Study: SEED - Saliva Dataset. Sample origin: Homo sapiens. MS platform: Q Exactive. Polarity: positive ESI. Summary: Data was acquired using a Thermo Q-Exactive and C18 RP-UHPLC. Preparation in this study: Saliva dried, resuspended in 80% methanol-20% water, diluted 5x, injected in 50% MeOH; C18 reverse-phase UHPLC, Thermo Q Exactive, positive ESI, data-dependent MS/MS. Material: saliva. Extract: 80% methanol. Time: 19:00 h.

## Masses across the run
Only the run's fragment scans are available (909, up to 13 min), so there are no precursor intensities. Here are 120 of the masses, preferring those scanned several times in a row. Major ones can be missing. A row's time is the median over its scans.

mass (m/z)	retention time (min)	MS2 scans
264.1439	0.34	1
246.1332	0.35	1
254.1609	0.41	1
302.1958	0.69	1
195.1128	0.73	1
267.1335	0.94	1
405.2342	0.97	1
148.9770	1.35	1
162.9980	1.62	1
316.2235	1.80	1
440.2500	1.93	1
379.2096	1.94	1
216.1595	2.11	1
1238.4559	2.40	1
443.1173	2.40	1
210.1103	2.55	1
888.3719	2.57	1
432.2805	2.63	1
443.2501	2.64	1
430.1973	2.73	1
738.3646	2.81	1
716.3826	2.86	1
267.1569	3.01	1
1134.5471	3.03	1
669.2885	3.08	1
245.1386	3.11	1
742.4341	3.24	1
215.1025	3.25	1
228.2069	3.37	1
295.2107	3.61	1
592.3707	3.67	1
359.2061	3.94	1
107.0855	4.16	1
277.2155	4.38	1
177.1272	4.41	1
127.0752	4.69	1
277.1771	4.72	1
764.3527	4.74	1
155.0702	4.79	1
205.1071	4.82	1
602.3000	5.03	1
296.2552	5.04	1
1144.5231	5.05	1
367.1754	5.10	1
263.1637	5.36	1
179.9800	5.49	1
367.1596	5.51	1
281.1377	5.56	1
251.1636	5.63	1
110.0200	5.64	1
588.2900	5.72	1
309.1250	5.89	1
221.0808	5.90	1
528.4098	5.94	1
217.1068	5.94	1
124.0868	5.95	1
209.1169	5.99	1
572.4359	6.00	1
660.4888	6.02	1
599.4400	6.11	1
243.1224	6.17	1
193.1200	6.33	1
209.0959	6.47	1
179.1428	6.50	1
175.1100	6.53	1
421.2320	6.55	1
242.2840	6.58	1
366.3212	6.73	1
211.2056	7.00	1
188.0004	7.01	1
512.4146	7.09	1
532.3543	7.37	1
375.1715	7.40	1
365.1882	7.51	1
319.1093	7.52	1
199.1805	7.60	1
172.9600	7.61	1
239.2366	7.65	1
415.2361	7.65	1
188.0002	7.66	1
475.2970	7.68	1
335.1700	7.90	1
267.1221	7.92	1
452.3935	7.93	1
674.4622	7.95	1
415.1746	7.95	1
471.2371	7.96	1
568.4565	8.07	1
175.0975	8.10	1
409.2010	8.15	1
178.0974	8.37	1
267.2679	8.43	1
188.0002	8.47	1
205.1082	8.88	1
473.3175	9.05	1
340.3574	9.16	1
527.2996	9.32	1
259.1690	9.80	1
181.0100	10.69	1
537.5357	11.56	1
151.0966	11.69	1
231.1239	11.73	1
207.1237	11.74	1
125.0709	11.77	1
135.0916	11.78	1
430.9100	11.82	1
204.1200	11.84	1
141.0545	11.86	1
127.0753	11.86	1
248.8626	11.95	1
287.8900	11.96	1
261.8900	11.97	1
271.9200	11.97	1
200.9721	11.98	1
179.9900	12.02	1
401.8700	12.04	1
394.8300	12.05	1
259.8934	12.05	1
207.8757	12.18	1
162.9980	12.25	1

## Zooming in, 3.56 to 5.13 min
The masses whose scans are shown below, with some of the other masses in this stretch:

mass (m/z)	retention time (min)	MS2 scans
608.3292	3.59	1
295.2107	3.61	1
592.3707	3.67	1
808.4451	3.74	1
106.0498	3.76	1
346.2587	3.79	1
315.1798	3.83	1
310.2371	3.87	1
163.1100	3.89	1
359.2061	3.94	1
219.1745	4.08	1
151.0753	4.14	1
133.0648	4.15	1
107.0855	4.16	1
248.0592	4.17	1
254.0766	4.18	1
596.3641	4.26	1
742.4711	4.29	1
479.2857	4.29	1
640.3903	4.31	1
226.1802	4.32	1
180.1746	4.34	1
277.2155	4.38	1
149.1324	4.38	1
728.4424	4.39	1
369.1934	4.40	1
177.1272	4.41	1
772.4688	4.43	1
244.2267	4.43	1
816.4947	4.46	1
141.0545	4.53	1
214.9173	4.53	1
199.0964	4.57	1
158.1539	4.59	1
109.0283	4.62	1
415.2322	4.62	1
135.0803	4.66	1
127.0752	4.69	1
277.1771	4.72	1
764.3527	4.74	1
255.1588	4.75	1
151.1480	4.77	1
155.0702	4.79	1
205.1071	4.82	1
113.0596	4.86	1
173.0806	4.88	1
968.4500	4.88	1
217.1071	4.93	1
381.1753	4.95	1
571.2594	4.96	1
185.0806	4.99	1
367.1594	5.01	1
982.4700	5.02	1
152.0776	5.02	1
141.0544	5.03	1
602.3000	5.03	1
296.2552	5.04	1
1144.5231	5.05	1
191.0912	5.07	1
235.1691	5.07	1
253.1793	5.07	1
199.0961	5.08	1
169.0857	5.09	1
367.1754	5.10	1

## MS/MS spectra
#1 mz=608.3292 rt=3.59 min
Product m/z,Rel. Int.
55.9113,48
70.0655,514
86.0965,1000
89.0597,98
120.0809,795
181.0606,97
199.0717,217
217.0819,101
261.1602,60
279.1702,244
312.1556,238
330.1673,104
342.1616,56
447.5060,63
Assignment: Ion C29H46N5O9+, likely [M+H]+ of C29H45N5O9; structure open. Likely class: Polypeptides.
Annotated peaks: 70.0655 = C4H8N+ | 86.0965 = C5H12N+ | 89.0597 = C4H9O2+ | 120.0809 = C8H10N+ | 181.0606 = C8H9N2O3+ | 199.0717 = C8H11N2O4+ | 217.0819 = C8H13N2O5+ | 261.1602 = C15H21N2O2+ | 279.1702 = C15H23N2O3+ | 312.1556 = C14H22N3O5+ | 342.1616 = C10H24N5O8+

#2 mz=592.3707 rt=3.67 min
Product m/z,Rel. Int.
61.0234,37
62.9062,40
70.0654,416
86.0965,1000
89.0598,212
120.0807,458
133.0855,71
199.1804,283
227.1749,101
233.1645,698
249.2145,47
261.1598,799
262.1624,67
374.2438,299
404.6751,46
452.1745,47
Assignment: Ion C30H50N5O7+, likely [M+H]+ of C30H49N5O7; structure open.
Annotated peaks: 70.0654 = C4H8N+ | 86.0965 = C5H12N+ | 120.0807 = C8H10N+ | 199.1804 = C11H23N2O+ | 227.1749 = C12H23N2O2+ | 233.1645 = C14H21N2O+ | 261.1598 = C15H21N2O2+ | 374.2438 = C21H32N3O3+

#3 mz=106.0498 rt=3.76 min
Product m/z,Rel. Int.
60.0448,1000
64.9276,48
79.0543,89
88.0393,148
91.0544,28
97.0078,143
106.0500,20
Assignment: Tentatively SERINE, NC(CO)C(=O)O (C3H7NO3, [M+H]+). Likely class: Carboxylic acids and derivatives.
Annotated peaks: 60.0448 = C2H6NO+ | 88.0393 = C3H6NO2+ | 106.0500 = C3H8NO3+ precursor
Possible structures for C3H7NO3 [M+H]+ (probability): SERINE, NC(CO)C(=O)O 69% | other 31%

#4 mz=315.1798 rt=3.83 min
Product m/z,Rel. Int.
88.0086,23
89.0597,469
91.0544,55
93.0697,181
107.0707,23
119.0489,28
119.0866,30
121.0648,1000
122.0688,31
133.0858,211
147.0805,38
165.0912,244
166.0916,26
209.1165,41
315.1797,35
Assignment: Composition C16H27O6+; not identified further. Likely class: Phenol ethers.
Annotated peaks: 89.0597 = C4H9O2+ | 91.0544 = C7H7+ | 93.0697 = C7H9+ | 121.0648 = C8H9O+ | 133.0858 = C6H13O3+ | 165.0912 = C10H13O2+ | 209.1165 = C12H17O3+ | 315.1797 = C16H27O6+ precursor

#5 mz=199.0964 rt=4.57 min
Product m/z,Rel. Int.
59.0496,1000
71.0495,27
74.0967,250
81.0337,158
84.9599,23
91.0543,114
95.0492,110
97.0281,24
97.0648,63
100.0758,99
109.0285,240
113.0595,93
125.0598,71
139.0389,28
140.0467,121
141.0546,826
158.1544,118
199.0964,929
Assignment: Composition C10H15O4+; not identified further.
Annotated peaks: 59.0496 = C3H7O+ | 81.0337 = C5H5O+ | 91.0543 = C7H7+ | 95.0492 = C6H7O+ | 97.0648 = C6H9O+ | 109.0285 = C6H5O2+ | 113.0595 = C6H9O2+ | 125.0598 = C7H9O2+ | 140.0467 = C7H8O3+• | 141.0546 = C7H9O3+ | 199.0964 = C10H15O4+ precursor

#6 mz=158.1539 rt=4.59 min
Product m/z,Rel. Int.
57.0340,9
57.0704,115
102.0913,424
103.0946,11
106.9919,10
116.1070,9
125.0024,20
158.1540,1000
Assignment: Ion C9H20NO+, likely [M+H]+ of C9H19NO; structure open.
Annotated peaks: 57.0704 = C4H9+ | 102.0913 = C5H12NO+ | 158.1540 = C9H20NO+ precursor

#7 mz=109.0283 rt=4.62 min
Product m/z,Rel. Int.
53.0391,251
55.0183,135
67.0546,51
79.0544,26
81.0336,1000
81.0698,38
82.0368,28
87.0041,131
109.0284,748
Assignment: Composition C6H5O2+; not identified further.
Annotated peaks: 53.0391 = C4H5+ | 55.0183 = C3H3O+ | 81.0336 = C5H5O+ | 109.0284 = C6H5O2+ precursor
Possible structures (probability): 1,4-benzoquinone, O=C1C=CC(=O)C=C1 as [M+H]+ 27% | 5-Hydroxymethyl-2-furancarboxaldehyde, O=Cc1ccc(CO)o1 as [M+H-H2O]+ 10% | 1,2-Benzoquinone, O=C1C=CC=CC1=O as [M+H]+ 6% | other 57%

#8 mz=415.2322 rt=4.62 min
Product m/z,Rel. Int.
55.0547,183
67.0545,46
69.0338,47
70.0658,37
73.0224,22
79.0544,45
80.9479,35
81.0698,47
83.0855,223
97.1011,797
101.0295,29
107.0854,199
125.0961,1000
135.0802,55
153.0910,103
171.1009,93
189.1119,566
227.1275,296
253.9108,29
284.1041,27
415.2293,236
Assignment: Composition C21H35O8+; not identified further.
Annotated peaks: 55.0547 = C4H7+ | 67.0545 = C5H7+ | 69.0338 = C4H5O+ | 79.0544 = C6H7+ | 81.0698 = C6H9+ | 83.0855 = C6H11+ | 97.1011 = C7H13+ | 107.0854 = C8H11+ | 125.0961 = C8H13O+ | 135.0802 = C9H11O+ | 153.0910 = C9H13O2+ | 171.1009 = C9H15O3+ | 189.1119 = C9H17O4+ | 227.1275 = C12H19O4+ | 415.2293 = C21H35O8+ precursor

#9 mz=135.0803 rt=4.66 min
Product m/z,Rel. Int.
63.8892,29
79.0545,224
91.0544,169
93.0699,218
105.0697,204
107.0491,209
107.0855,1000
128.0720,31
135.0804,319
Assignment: Composition C9H11O+; not identified further.
Annotated peaks: 79.0545 = C6H7+ | 91.0544 = C7H7+ | 93.0699 = C7H9+ | 105.0697 = C8H9+ | 107.0491 = C7H7O+ | 107.0855 = C8H11+ | 135.0804 = C9H11O+ precursor

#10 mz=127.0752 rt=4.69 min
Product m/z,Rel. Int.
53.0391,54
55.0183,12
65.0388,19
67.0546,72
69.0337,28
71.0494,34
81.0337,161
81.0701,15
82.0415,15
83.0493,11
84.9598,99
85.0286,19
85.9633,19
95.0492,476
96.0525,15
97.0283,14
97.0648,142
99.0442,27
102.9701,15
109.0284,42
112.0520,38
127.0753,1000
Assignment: Ion C7H11O2+, likely [M+H]+ of C7H10O2; structure open.
Annotated peaks: 53.0391 = C4H5+ | 65.0388 = C5H5+ | 67.0546 = C5H7+ | 69.0337 = C4H5O+ | 71.0494 = C4H7O+ | 81.0337 = C5H5O+ | 95.0492 = C6H7O+ | 97.0648 = C6H9O+ | 99.0442 = C5H7O2+ | 127.0753 = C7H11O2+ precursor

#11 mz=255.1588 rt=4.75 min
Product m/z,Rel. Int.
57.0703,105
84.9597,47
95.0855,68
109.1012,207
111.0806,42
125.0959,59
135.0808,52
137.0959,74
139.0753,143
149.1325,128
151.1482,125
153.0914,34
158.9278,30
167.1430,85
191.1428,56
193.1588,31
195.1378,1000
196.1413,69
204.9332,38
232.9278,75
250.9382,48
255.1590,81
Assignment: Ion C14H23O4+, likely [M+H]+ of C14H22O4; structure open.
Annotated peaks: 57.0703 = C4H9+ | 95.0855 = C7H11+ | 109.1012 = C8H13+ | 111.0806 = C7H11O+ | 125.0959 = C8H13O+ | 135.0808 = C9H11O+ | 137.0959 = C9H13O+ | 139.0753 = C8H11O2+ | 149.1325 = C11H17+ | 151.1482 = C11H19+ | 167.1430 = C11H19O+ | 191.1428 = C13H19O+ | 195.1378 = C12H19O2+ | 255.1590 = C14H23O4+ precursor

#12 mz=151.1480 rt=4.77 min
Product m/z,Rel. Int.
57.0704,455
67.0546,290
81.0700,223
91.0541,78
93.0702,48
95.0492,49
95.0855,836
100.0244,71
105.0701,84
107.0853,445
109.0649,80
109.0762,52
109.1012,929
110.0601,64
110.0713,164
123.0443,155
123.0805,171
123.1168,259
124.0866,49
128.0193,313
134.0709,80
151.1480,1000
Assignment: Composition C11H19+; not identified further.
Annotated peaks: 57.0704 = C4H9+ | 67.0546 = C5H7+ | 81.0700 = C6H9+ | 93.0702 = C7H9+ | 95.0855 = C7H11+ | 107.0853 = C8H11+ | 109.1012 = C8H13+ | 123.1168 = C9H15+ | 151.1480 = C11H19+ precursor

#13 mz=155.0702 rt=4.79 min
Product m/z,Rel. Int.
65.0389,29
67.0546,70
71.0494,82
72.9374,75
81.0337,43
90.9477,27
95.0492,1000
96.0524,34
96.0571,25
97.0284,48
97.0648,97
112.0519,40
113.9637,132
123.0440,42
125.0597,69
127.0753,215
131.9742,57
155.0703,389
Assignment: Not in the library, but it fragments like 3,4-Dimethoxy-5-hydroxybenzaldehyde (COc1cc(C=O)cc(O)c1OC) offset by -27.9949 = -CO. Formula C8H10O3, [M+H]+. The scaffold is a hypothesis.
Annotated peaks: 65.0389 = C5H5+ | 67.0546 = C5H7+ | 95.0492 = C6H7O+ | 97.0284 = C5H5O2+ | 123.0440 = C7H7O2+ | 127.0753 = C7H11O2+ | 155.0703 = C8H11O3+ precursor

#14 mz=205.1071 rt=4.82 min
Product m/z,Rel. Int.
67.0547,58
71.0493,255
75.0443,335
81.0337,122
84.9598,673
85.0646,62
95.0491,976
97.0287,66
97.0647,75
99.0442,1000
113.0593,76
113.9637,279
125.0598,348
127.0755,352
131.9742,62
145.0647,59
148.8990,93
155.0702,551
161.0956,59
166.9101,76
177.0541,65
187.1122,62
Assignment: Composition C9H17O5+; not identified further.
Annotated peaks: 67.0547 = C5H7+ | 71.0493 = C4H7O+ | 75.0443 = C3H7O2+ | 81.0337 = C5H5O+ | 85.0646 = C5H9O+ | 95.0491 = C6H7O+ | 97.0287 = C5H5O2+ | 97.0647 = C6H9O+ | 99.0442 = C5H7O2+ | 113.0593 = C6H9O2+ | 125.0598 = C7H9O2+ | 127.0755 = C7H11O2+ | 155.0702 = C8H11O3+

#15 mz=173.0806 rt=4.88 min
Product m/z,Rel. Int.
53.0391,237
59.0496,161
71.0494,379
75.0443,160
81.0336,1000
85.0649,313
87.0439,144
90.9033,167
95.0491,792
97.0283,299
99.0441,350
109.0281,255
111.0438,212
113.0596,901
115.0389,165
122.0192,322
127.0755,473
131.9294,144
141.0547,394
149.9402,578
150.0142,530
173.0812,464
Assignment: Composition C8H13O4+; not identified further.
Annotated peaks: 53.0391 = C4H5+ | 59.0496 = C3H7O+ | 71.0494 = C4H7O+ | 75.0443 = C3H7O2+ | 81.0336 = C5H5O+ | 85.0649 = C5H9O+ | 87.0439 = C4H7O2+ | 95.0491 = C6H7O+ | 97.0283 = C5H5O2+ | 99.0441 = C5H7O2+ | 109.0281 = C6H5O2+ | 111.0438 = C6H7O2+ | 113.0596 = C6H9O2+ | 115.0389 = C5H7O3+ | 127.0755 = C7H11O2+ | 141.0547 = C7H9O3+ | 173.0812 = C8H13O4+ precursor

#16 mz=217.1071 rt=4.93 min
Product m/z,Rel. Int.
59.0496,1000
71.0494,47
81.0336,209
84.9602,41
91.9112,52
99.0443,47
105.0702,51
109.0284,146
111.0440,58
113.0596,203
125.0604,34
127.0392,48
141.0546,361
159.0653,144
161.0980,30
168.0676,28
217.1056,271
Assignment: Composition C10H17O5+; not identified further.
Annotated peaks: 59.0496 = C3H7O+ | 71.0494 = C4H7O+ | 81.0336 = C5H5O+ | 99.0443 = C5H7O2+ | 105.0702 = C8H9+ | 109.0284 = C6H5O2+ | 111.0440 = C6H7O2+ | 113.0596 = C6H9O2+ | 127.0392 = C6H7O3+ | 141.0546 = C7H9O3+ | 159.0653 = C7H11O4+ | 217.1056 = C10H17O5+ precursor

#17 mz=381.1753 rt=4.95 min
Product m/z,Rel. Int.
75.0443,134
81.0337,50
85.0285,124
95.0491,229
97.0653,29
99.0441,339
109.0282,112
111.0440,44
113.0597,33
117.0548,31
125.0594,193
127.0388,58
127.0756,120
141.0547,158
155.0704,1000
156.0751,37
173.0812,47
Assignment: Composition C16H29O10+; not identified further.
Annotated peaks: 75.0443 = C3H7O2+ | 81.0337 = C5H5O+ | 85.0285 = C4H5O2+ | 95.0491 = C6H7O+ | 99.0441 = C5H7O2+ | 109.0282 = C6H5O2+ | 111.0440 = C6H7O2+ | 125.0594 = C7H9O2+ | 127.0388 = C6H7O3+ | 127.0756 = C7H11O2+ | 141.0547 = C7H9O3+ | 155.0704 = C8H11O3+ | 173.0812 = C8H13O4+

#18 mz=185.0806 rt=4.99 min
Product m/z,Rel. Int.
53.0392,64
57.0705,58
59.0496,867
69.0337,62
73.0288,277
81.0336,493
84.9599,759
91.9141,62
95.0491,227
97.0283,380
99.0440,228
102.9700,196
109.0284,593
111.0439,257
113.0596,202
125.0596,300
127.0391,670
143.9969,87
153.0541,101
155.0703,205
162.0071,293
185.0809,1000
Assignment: Composition C9H13O4+; not identified further.
Annotated peaks: 53.0392 = C4H5+ | 57.0705 = C4H9+ | 59.0496 = C3H7O+ | 69.0337 = C4H5O+ | 73.0288 = C3H5O2+ | 81.0336 = C5H5O+ | 95.0491 = C6H7O+ | 97.0283 = C5H5O2+ | 99.0440 = C5H7O2+ | 109.0284 = C6H5O2+ | 111.0439 = C6H7O2+ | 113.0596 = C6H9O2+ | 125.0596 = C7H9O2+ | 127.0391 = C6H7O3+ | 153.0541 = C8H9O3+ | 155.0703 = C8H11O3+ | 185.0809 = C9H13O4+ precursor

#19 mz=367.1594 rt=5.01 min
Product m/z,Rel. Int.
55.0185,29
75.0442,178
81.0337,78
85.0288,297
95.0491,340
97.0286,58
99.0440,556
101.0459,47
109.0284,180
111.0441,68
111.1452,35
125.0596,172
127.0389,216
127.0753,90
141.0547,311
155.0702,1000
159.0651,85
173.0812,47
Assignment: Ion formula probably C15H27O10+.
Annotated peaks: 75.0442 = C3H7O2+ | 81.0337 = C5H5O+ | 85.0288 = C4H5O2+ | 95.0491 = C6H7O+ | 97.0286 = C5H5O2+ | 99.0440 = C5H7O2+ | 109.0284 = C6H5O2+ | 111.0441 = C6H7O2+ | 125.0596 = C7H9O2+ | 127.0389 = C6H7O3+ | 127.0753 = C7H11O2+ | 141.0547 = C7H9O3+ | 155.0702 = C8H11O3+ | 159.0651 = C7H11O4+ | 173.0812 = C8H13O4+

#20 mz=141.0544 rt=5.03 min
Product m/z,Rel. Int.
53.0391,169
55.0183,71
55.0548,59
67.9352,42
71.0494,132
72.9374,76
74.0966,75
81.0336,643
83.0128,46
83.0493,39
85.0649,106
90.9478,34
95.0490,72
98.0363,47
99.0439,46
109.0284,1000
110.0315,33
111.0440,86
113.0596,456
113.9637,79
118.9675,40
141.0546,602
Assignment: Level 3: related to the [M+H]+ ion of 2,3,4-Trihydroxybenzaldehyde, O=Cc1ccc(O)c(O)c1O, with +H2 -O (-13.9793 Da). Formula C7H8O3, [M+H]+. The link is tentative.
Annotated peaks: 53.0391 = C4H5+ | 81.0336 = C5H5O+ | 95.0490 = C6H7O+ | 109.0284 = C6H5O2+ | 113.0596 = C6H9O2+ | 141.0546 = C7H9O3+ precursor

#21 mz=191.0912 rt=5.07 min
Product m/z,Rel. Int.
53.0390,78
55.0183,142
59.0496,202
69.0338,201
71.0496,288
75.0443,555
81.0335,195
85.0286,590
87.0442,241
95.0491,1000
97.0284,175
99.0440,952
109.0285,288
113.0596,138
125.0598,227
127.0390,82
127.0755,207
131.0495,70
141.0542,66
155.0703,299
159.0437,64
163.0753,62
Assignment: Composition C8H15O5+; not identified further.
Annotated peaks: 53.0390 = C4H5+ | 55.0183 = C3H3O+ | 59.0496 = C3H7O+ | 69.0338 = C4H5O+ | 71.0496 = C4H7O+ | 75.0443 = C3H7O2+ | 81.0335 = C5H5O+ | 85.0286 = C4H5O2+ | 87.0442 = C4H7O2+ | 95.0491 = C6H7O+ | 97.0284 = C5H5O2+ | 99.0440 = C5H7O2+ | 109.0285 = C6H5O2+ | 113.0596 = C6H9O2+ | 125.0598 = C7H9O2+ | 127.0390 = C6H7O3+ | 127.0755 = C7H11O2+ | 141.0542 = C7H9O3+ | 155.0703 = C8H11O3+
Possible structures (probability): 2,3-dimethoxy-6,8-dioxabicyclo[3.2.1]octan-4-ol, COC1C2COC(O2)C(O)C1OC as [M+H]+ 10% | COCC1OC(O)C(OC)C(O)C1O as [M+H-H2O]+ 9% | other 81%

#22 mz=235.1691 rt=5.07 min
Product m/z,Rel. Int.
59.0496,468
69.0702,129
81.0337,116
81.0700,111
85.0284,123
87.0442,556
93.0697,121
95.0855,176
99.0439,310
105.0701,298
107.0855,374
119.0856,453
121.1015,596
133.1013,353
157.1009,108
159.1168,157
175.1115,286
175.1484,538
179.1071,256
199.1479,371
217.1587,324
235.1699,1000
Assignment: Composition C15H23O2+; not identified further.
Annotated peaks: 59.0496 = C3H7O+ | 69.0702 = C5H9+ | 81.0337 = C5H5O+ | 81.0700 = C6H9+ | 85.0284 = C4H5O2+ | 87.0442 = C4H7O2+ | 93.0697 = C7H9+ | 95.0855 = C7H11+ | 99.0439 = C5H7O2+ | 105.0701 = C8H9+ | 107.0855 = C8H11+ | 119.0856 = C9H11+ | 121.1015 = C9H13+ | 133.1013 = C10H13+ | 157.1009 = C12H13+ | 159.1168 = C12H15+ | 175.1115 = C12H15O+ | 175.1484 = C13H19+ | 179.1071 = C11H15O2+ | 199.1479 = C15H19+ | 217.1587 = C15H21O+ | 235.1699 = C15H23O2+ precursor

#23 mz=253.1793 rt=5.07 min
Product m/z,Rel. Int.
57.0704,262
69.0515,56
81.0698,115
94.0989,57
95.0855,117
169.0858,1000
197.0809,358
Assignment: Ion formula probably C15H25O3+.
Annotated peaks: 57.0704 = C4H9+ | 81.0698 = C6H9+ | 95.0855 = C7H11+ | 169.0858 = C9H13O3+

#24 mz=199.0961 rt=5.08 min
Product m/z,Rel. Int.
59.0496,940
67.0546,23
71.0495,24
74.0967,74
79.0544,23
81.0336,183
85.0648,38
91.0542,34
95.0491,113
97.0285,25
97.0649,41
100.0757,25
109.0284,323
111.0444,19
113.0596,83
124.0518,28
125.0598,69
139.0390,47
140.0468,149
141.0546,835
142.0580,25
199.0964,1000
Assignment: Composition C10H15O4+; not identified further.
Annotated peaks: 59.0496 = C3H7O+ | 81.0336 = C5H5O+ | 85.0648 = C5H9O+ | 95.0491 = C6H7O+ | 97.0649 = C6H9O+ | 109.0284 = C6H5O2+ | 113.0596 = C6H9O2+ | 125.0598 = C7H9O2+ | 139.0390 = C7H7O3+ | 140.0468 = C7H8O3+• | 141.0546 = C7H9O3+ | 199.0964 = C10H15O4+ precursor

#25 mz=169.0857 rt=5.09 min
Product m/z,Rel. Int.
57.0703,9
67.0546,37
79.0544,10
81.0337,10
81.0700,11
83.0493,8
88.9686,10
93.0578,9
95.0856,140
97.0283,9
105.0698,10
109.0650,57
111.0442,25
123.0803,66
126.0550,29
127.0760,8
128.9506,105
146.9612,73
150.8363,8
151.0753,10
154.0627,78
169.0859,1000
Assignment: Ion C9H13O3+, likely [M+H]+ of C9H12O3; structure open. Likely class: Pyrans.
Annotated peaks: 57.0703 = C4H9+ | 67.0546 = C5H7+ | 79.0544 = C6H7+ | 81.0337 = C5H5O+ | 81.0700 = C6H9+ | 83.0493 = C5H7O+ | 95.0856 = C7H11+ | 97.0283 = C5H5O2+ | 105.0698 = C8H9+ | 109.0650 = C7H9O+ | 111.0442 = C6H7O2+ | 123.0803 = C8H11O+ | 127.0760 = C7H11O2+ | 151.0753 = C9H11O2+ | 154.0627 = C8H10O3+• | 169.0859 = C9H13O3+ precursor

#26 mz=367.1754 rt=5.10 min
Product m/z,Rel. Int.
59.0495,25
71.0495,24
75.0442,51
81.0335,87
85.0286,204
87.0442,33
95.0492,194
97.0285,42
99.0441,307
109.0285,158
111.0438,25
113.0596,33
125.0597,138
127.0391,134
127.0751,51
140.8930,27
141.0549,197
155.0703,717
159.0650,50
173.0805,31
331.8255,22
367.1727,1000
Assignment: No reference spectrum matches. Formula candidates: C19H27O7+ 0.87. Assuming C19H27O7+: fragments: 173.0805 C8H13O4+, 159.0650 C7H11O4+, 155.0703 C8H11O3+, 141.0549 C7H9O3+, 127.0751 C7H11O2+, 127.0391 C6H7O3+, 125.0597 C7H9O2+, 113.0596 C6H9O2+, 109.0285 C6H5O2+, 99.0441 C5H7O2+, 97.0285 C5H5O2+, 95.0492 C6H7O+, 87.0442 C4H7O2+, 85.0286 C4H5O2+, 81.0335 C5H5O+, 75.0442 C3H7O2+.

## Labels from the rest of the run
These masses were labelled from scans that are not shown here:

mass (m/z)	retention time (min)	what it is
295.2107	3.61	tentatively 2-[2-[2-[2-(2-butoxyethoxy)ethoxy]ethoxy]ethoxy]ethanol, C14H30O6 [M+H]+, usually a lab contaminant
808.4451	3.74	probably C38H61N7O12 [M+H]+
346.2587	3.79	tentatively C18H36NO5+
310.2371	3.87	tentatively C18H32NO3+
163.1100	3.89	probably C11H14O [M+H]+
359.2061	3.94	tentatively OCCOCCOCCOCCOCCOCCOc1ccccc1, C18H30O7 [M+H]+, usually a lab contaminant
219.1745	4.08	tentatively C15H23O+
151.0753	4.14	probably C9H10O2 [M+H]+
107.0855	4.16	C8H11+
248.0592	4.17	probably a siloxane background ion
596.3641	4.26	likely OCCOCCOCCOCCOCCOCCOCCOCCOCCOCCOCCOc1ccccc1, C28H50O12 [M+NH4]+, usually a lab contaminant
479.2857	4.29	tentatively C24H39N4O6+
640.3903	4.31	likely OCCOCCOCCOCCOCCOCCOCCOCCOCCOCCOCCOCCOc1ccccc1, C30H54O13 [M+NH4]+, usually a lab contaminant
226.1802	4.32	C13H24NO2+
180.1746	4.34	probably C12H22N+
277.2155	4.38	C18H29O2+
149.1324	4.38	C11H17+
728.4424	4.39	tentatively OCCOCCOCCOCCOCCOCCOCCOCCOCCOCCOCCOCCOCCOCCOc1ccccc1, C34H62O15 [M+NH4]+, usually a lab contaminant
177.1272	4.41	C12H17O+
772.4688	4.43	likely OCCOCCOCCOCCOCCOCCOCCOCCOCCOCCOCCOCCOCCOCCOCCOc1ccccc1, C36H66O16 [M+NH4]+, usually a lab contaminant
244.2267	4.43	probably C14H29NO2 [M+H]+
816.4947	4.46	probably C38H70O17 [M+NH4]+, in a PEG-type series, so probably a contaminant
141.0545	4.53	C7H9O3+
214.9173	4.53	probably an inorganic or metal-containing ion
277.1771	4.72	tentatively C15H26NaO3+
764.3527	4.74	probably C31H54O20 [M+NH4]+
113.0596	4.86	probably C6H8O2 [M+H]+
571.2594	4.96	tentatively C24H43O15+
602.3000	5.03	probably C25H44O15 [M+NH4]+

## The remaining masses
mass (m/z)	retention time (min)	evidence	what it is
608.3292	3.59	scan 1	probably C29H45N5O9 [M+H]+
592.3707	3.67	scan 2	probably C30H49N5O7 [M+H]+
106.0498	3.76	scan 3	tentatively SERINE, C3H7NO3 [M+H]+
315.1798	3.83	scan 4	C16H27O6+
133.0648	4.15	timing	probably [M+H-H2O]+ of the molecule that gives 151.0753 (C9H10O2)
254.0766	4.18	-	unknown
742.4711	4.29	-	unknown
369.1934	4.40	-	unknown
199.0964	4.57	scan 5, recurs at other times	C10H15O4+ (perhaps background, or a peak's tail)
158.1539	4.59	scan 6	probably C9H19NO [M+H]+
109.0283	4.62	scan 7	C6H5O2+
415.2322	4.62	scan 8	C21H35O8+
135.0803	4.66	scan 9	C9H11O+
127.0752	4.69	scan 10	probably C7H10O2 [M+H]+
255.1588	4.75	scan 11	probably C14H22O4 [M+H]+
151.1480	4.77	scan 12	C11H19+
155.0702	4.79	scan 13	probably C8H10O3 [M+H]+
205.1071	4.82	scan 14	C9H17O5+
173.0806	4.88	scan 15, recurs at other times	C8H13O4+ (perhaps background, or a peak's tail)
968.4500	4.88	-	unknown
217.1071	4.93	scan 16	C10H17O5+
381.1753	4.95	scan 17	C16H29O10+
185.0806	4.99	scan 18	C9H13O4+
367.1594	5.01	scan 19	tentatively C15H27O10+
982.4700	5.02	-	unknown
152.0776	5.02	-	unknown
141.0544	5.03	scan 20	probably C7H8O3 [M+H]+
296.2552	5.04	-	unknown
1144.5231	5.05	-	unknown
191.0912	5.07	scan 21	C8H15O5+
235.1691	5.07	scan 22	C15H23O2+
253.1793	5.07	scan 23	tentatively C15H25O3+
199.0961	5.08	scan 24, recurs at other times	C10H15O4+ (perhaps background, or a peak's tail)
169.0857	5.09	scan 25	probably C9H12O3 [M+H]+
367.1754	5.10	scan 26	unknown

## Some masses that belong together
- At 4.14 min, 2 masses probably come from one molecule, C9H10O2: 151.0753 [M+H]+ and 133.0648 [M+H-H2O]+.